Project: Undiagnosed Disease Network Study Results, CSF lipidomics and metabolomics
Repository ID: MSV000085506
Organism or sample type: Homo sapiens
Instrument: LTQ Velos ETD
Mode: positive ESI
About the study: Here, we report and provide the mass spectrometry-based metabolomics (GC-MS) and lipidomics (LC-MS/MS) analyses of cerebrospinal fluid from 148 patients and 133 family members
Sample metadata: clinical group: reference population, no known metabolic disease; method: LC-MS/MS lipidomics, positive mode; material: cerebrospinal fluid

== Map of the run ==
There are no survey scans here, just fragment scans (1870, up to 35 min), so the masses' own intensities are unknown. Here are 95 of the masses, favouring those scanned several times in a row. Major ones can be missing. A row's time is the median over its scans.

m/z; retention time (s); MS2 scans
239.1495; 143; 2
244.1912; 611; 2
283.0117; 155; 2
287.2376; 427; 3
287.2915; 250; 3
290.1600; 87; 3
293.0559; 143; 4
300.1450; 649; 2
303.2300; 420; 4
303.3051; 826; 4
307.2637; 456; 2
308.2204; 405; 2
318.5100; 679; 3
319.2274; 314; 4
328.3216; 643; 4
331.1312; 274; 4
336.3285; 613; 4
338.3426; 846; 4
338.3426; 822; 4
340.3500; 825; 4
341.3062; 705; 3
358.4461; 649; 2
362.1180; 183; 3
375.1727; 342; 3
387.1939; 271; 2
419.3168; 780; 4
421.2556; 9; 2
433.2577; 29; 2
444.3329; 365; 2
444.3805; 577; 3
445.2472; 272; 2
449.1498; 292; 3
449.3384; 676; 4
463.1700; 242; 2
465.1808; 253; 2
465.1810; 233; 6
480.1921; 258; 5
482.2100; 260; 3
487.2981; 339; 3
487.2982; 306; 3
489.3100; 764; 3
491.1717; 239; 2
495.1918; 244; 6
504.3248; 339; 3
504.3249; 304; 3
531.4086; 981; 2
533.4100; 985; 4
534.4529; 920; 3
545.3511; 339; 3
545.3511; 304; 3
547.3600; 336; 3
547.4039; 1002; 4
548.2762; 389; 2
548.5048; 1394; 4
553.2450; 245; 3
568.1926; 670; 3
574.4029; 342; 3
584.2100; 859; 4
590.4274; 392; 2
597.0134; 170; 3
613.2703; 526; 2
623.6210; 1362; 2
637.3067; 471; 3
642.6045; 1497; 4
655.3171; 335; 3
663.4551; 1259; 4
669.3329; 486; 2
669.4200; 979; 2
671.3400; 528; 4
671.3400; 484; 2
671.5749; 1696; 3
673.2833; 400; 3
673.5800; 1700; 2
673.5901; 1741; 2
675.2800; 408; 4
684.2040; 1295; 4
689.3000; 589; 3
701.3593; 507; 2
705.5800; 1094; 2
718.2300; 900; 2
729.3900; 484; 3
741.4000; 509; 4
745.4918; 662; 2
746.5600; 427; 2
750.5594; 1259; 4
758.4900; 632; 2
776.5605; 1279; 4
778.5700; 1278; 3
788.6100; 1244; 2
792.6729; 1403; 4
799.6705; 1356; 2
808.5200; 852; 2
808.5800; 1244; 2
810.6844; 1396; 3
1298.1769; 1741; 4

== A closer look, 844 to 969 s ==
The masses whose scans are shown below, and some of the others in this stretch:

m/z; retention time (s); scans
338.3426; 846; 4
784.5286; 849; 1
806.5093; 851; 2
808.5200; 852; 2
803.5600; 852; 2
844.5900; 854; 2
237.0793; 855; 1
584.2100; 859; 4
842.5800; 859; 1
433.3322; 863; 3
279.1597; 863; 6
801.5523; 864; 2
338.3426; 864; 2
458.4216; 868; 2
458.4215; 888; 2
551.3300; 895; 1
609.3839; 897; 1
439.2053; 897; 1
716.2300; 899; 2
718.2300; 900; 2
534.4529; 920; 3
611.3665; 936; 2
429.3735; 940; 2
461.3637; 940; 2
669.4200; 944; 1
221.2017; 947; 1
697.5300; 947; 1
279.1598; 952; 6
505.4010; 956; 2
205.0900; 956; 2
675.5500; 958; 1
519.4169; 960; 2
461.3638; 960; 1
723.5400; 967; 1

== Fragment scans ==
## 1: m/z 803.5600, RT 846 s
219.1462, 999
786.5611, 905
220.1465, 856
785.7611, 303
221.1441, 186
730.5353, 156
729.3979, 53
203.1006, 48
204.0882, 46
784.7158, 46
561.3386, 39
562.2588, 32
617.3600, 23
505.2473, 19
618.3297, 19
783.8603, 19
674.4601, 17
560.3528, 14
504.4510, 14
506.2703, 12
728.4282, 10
Best ion formula, uncertain: C48H73N4O6+. The selected precursor is its M+2 isotope peak.

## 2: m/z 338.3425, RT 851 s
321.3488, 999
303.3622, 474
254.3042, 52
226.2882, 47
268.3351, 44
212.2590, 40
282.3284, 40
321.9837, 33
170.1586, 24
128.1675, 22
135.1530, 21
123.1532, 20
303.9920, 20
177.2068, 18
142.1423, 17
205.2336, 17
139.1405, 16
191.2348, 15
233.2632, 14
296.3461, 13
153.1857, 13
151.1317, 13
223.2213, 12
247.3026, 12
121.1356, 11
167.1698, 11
Ion formula C22H44NO+; adduct and structure open. A better scan would help confirm this. Much of the strong signal is not assigned to this ion.

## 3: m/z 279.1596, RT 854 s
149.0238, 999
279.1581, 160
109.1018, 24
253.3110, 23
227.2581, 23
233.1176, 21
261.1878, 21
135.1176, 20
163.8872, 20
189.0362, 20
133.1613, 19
[M+H]+ of C16H22O4; a weak lead is Dibutyl phthalate, CCCCOC(=O)c1ccccc1C(=O)OCCCC or something close to it. Class: Benzene and substituted derivatives.
Annotated peaks: 149.0238 C8H5O3+ | 279.1581 C16H23O4+ precursor

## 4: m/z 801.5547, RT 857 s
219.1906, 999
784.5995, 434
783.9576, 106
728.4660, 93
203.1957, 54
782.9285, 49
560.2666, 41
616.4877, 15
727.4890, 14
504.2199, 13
Best ion formula, uncertain: C48H73N4O6+. A better scan would help confirm this. Much of the strong signal is not assigned to this ion.

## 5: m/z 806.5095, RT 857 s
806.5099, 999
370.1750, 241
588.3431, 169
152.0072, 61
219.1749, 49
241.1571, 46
[M+Na]+ of C48H69N3O6; a weak lead is CC(C)Cc1cc(Cn2c(=O)n(Cc3cc(CC(C)C)c(O)c(C(C)(C)C)c3)c(=O)n(Cc3cc(CC(C)C)c(O)c(C(C)(C)C)c3)c2=O)cc(C(C)(C)C)c1O or something close to it. Class: Benzene and substituted derivatives.
Annotated peaks: 152.0072 C3H3N3NaO3+ | 219.1749 C15H23O+ | 241.1571 C15H22NaO+ | 370.1750 C18H25N3NaO4+ | 806.5099 C48H69N3NaO6+ precursor

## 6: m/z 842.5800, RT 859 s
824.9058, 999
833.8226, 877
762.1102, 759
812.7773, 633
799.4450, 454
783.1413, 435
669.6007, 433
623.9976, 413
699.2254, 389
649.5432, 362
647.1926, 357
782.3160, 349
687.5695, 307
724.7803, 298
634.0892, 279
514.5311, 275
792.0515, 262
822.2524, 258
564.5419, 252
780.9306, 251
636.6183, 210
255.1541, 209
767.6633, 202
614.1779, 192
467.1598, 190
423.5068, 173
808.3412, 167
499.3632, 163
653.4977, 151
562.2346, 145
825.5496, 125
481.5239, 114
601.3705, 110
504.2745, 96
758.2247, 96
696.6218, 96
Best ion formula, uncertain: C50H76N5O6+. Another ion of the same compound would help confirm this. Much of the strong signal is not assigned to this ion.

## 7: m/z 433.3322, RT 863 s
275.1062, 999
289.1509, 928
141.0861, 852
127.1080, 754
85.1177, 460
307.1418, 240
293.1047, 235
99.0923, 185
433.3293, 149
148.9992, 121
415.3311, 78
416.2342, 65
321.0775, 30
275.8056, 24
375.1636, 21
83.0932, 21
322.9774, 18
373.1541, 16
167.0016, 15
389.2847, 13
Best ion formula, uncertain: C27H45O4+. A better scan would help confirm this. Much of the strong signal is not assigned to this ion.

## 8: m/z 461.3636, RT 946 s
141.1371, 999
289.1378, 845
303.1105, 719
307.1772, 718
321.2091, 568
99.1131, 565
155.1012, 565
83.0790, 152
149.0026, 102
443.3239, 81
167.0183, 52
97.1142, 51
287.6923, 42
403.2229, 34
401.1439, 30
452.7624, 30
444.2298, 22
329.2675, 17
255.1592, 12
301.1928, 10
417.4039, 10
Best ion formula, uncertain: C29H49O4+. A better scan would help confirm this. Much of the strong signal is not assigned to this ion.

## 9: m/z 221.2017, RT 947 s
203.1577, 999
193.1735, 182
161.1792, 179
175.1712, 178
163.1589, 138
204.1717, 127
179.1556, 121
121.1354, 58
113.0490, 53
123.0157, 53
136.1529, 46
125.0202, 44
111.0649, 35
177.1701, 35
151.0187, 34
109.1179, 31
Losses from the precursor: C3H6 to 179.1556, C2H4O2 to 161.1792.

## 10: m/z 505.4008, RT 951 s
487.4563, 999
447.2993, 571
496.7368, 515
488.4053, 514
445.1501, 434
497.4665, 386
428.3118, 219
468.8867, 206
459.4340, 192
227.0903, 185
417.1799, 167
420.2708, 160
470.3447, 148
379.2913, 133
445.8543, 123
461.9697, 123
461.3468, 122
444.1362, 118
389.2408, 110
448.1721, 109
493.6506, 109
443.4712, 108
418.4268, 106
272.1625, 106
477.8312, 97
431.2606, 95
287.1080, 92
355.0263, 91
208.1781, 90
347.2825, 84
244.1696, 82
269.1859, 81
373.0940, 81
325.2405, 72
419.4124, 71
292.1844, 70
Best ion formula, uncertain: C30H53N2O4+. A better scan would help confirm this.

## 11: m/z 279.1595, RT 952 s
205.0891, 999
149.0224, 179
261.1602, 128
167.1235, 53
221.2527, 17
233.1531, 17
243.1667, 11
Best ion formula, uncertain: C16H23O4+. Much of the strong signal is not assigned to this ion.

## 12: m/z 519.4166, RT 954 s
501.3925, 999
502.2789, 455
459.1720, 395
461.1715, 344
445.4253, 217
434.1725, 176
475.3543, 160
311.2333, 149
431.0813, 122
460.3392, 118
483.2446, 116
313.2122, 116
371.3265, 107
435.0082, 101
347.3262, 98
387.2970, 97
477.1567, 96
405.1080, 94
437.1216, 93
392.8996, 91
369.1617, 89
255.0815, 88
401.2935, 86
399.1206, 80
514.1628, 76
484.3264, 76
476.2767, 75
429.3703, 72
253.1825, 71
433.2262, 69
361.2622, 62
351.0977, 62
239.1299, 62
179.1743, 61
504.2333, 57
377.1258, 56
Best ion formula, uncertain: C31H55N2O4+. A better scan would help confirm this.

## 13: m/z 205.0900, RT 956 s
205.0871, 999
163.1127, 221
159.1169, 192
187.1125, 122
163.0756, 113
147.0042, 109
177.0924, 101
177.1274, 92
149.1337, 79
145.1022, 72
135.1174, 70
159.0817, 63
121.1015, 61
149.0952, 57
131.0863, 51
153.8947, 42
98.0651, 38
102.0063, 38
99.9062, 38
Unknown.

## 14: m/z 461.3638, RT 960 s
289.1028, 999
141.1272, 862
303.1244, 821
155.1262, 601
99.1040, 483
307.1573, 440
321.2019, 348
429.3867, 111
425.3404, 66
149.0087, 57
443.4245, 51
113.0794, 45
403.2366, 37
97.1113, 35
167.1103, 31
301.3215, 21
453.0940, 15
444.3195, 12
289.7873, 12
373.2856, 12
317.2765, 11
Ion formula C29H49O4+; adduct and structure open. A better scan would help confirm this. Much of the strong signal is not assigned to this ion.

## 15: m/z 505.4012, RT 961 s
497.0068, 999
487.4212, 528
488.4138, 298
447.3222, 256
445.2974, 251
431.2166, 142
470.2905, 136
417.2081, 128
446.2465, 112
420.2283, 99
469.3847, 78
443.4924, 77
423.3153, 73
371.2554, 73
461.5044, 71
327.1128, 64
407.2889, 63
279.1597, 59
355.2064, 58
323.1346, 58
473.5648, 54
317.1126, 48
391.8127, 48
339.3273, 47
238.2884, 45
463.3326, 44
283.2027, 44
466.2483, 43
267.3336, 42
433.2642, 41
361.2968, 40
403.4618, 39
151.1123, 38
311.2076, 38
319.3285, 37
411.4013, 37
Best ion formula, uncertain: C30H53N2O4+. A better scan would help confirm this. Much of the strong signal is not assigned to this ion.

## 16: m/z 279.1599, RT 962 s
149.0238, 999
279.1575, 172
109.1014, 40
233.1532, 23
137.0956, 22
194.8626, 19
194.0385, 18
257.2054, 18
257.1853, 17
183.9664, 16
[M+H]+ of C16H22O4; a weak lead is Dibutyl phthalate, CCCCOC(=O)c1ccccc1C(=O)OCCCC or something close to it. Class: Benzene and substituted derivatives.
Annotated peaks: 109.1014 C8H13+ | 149.0238 C8H5O3+ | 279.1575 C16H23O4+ precursor

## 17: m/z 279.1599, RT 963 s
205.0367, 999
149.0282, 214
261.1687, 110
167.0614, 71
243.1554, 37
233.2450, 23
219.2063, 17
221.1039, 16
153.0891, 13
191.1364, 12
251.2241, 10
Ion formula C16H23O4+; adduct and structure open. A better scan would help confirm this. Much of the strong signal is not assigned to this ion.

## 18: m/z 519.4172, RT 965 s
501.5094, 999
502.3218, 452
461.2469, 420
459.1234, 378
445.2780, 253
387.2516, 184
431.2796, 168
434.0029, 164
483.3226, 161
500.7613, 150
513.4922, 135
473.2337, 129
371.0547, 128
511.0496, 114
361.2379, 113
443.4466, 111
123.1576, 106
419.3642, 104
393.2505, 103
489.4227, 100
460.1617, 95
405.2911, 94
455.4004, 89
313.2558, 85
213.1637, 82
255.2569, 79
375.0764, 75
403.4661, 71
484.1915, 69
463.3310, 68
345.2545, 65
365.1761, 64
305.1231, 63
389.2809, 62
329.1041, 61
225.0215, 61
Best ion formula, uncertain: C31H55N2O4+. A better scan would help confirm this.

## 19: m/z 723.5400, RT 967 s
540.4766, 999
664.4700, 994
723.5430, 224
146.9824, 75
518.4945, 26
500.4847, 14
Tentatively the lipid SM 34:2;O2 (C39H77N2O6P, [M+Na]+).
Annotated peaks: 146.9824 C2H5NaO4P+ | 664.4700 C36H68NNaO6P+ | 723.5430 C39H77N2NaO6P+ precursor

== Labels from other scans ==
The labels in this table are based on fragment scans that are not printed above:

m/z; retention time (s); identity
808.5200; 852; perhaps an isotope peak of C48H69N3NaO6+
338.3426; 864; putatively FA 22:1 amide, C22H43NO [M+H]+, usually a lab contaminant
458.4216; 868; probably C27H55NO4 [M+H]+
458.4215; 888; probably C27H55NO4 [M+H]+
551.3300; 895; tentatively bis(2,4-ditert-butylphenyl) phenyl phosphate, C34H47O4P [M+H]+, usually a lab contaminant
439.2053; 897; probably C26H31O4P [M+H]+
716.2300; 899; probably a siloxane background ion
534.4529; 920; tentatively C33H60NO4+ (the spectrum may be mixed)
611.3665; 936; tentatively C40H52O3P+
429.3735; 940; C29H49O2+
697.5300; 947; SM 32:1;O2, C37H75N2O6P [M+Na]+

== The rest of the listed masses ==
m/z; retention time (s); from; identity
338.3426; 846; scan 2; probably C22H44NO+ (the spectrum may be mixed)
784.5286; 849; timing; probably [M+H]+ of the molecule that gives 806.5093 (C48H69N3O6), usually a lab contaminant
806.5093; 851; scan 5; tentatively CC(C)Cc1cc(Cn2c(=O)n(Cc3cc(CC(C)C)c(O)c(C(C)(C)C)c3)c(=O)n(Cc3cc(CC(C)C)c(O)c(C(C)(C)C)c3)c2=O)cc(C(C)(C)C)c1O or an isomer, C48H69N3O6 [M+Na]+, usually a lab contaminant
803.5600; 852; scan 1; perhaps an isotope peak of C48H73N4O6+
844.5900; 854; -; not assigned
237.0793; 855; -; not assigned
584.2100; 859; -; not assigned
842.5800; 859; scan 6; tentatively C50H76N5O6+ (the spectrum may be mixed)
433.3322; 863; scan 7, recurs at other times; tentatively C27H45O4+ (the spectrum may be mixed) (perhaps background, or a peak's tail)
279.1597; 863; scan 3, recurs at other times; tentatively Dibutyl phthalate or an isomer, C16H22O4 [M+H]+, usually a lab contaminant (perhaps background, or a peak's tail)
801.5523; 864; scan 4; tentatively C48H73N4O6+ (the spectrum may be mixed)
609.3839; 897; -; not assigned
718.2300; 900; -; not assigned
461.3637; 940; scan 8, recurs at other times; tentatively C29H49O4+ (the spectrum may be mixed) (perhaps background, or a peak's tail)
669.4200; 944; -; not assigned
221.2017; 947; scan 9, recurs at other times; not assigned (perhaps background, or a peak's tail)
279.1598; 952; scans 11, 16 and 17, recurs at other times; tentatively Dibutyl phthalate or an isomer, C16H22O4 [M+H]+, usually a lab contaminant (perhaps background, or a peak's tail)
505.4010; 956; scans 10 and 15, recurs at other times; tentatively C30H53N2O4+ (perhaps background, or a peak's tail)
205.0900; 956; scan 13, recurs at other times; not assigned (perhaps background, or a peak's tail)
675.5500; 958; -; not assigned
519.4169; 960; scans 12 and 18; tentatively C31H55N2O4+
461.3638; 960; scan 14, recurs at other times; probably C29H49O4+ (the spectrum may be mixed) (perhaps background, or a peak's tail)
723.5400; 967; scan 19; tentatively SM 34:2;O2, C39H77N2O6P [M+Na]+

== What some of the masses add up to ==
- At 851 s, 2 masses probably come from one molecule, tentatively CC(C)Cc1cc(Cn2c(=O)n(Cc3cc(CC(C)C)c(O)c(C(C)(C)C)c3)c(=O)n(Cc3cc(CC(C)C)c(O)c(C(C)(C)C)c3)c2=O)cc(C(C)(C)C)c1O or an isomer (C48H69N3O6), usually a lab contaminant: 806.5093 [M+Na]+ and 784.5286 [M+H]+.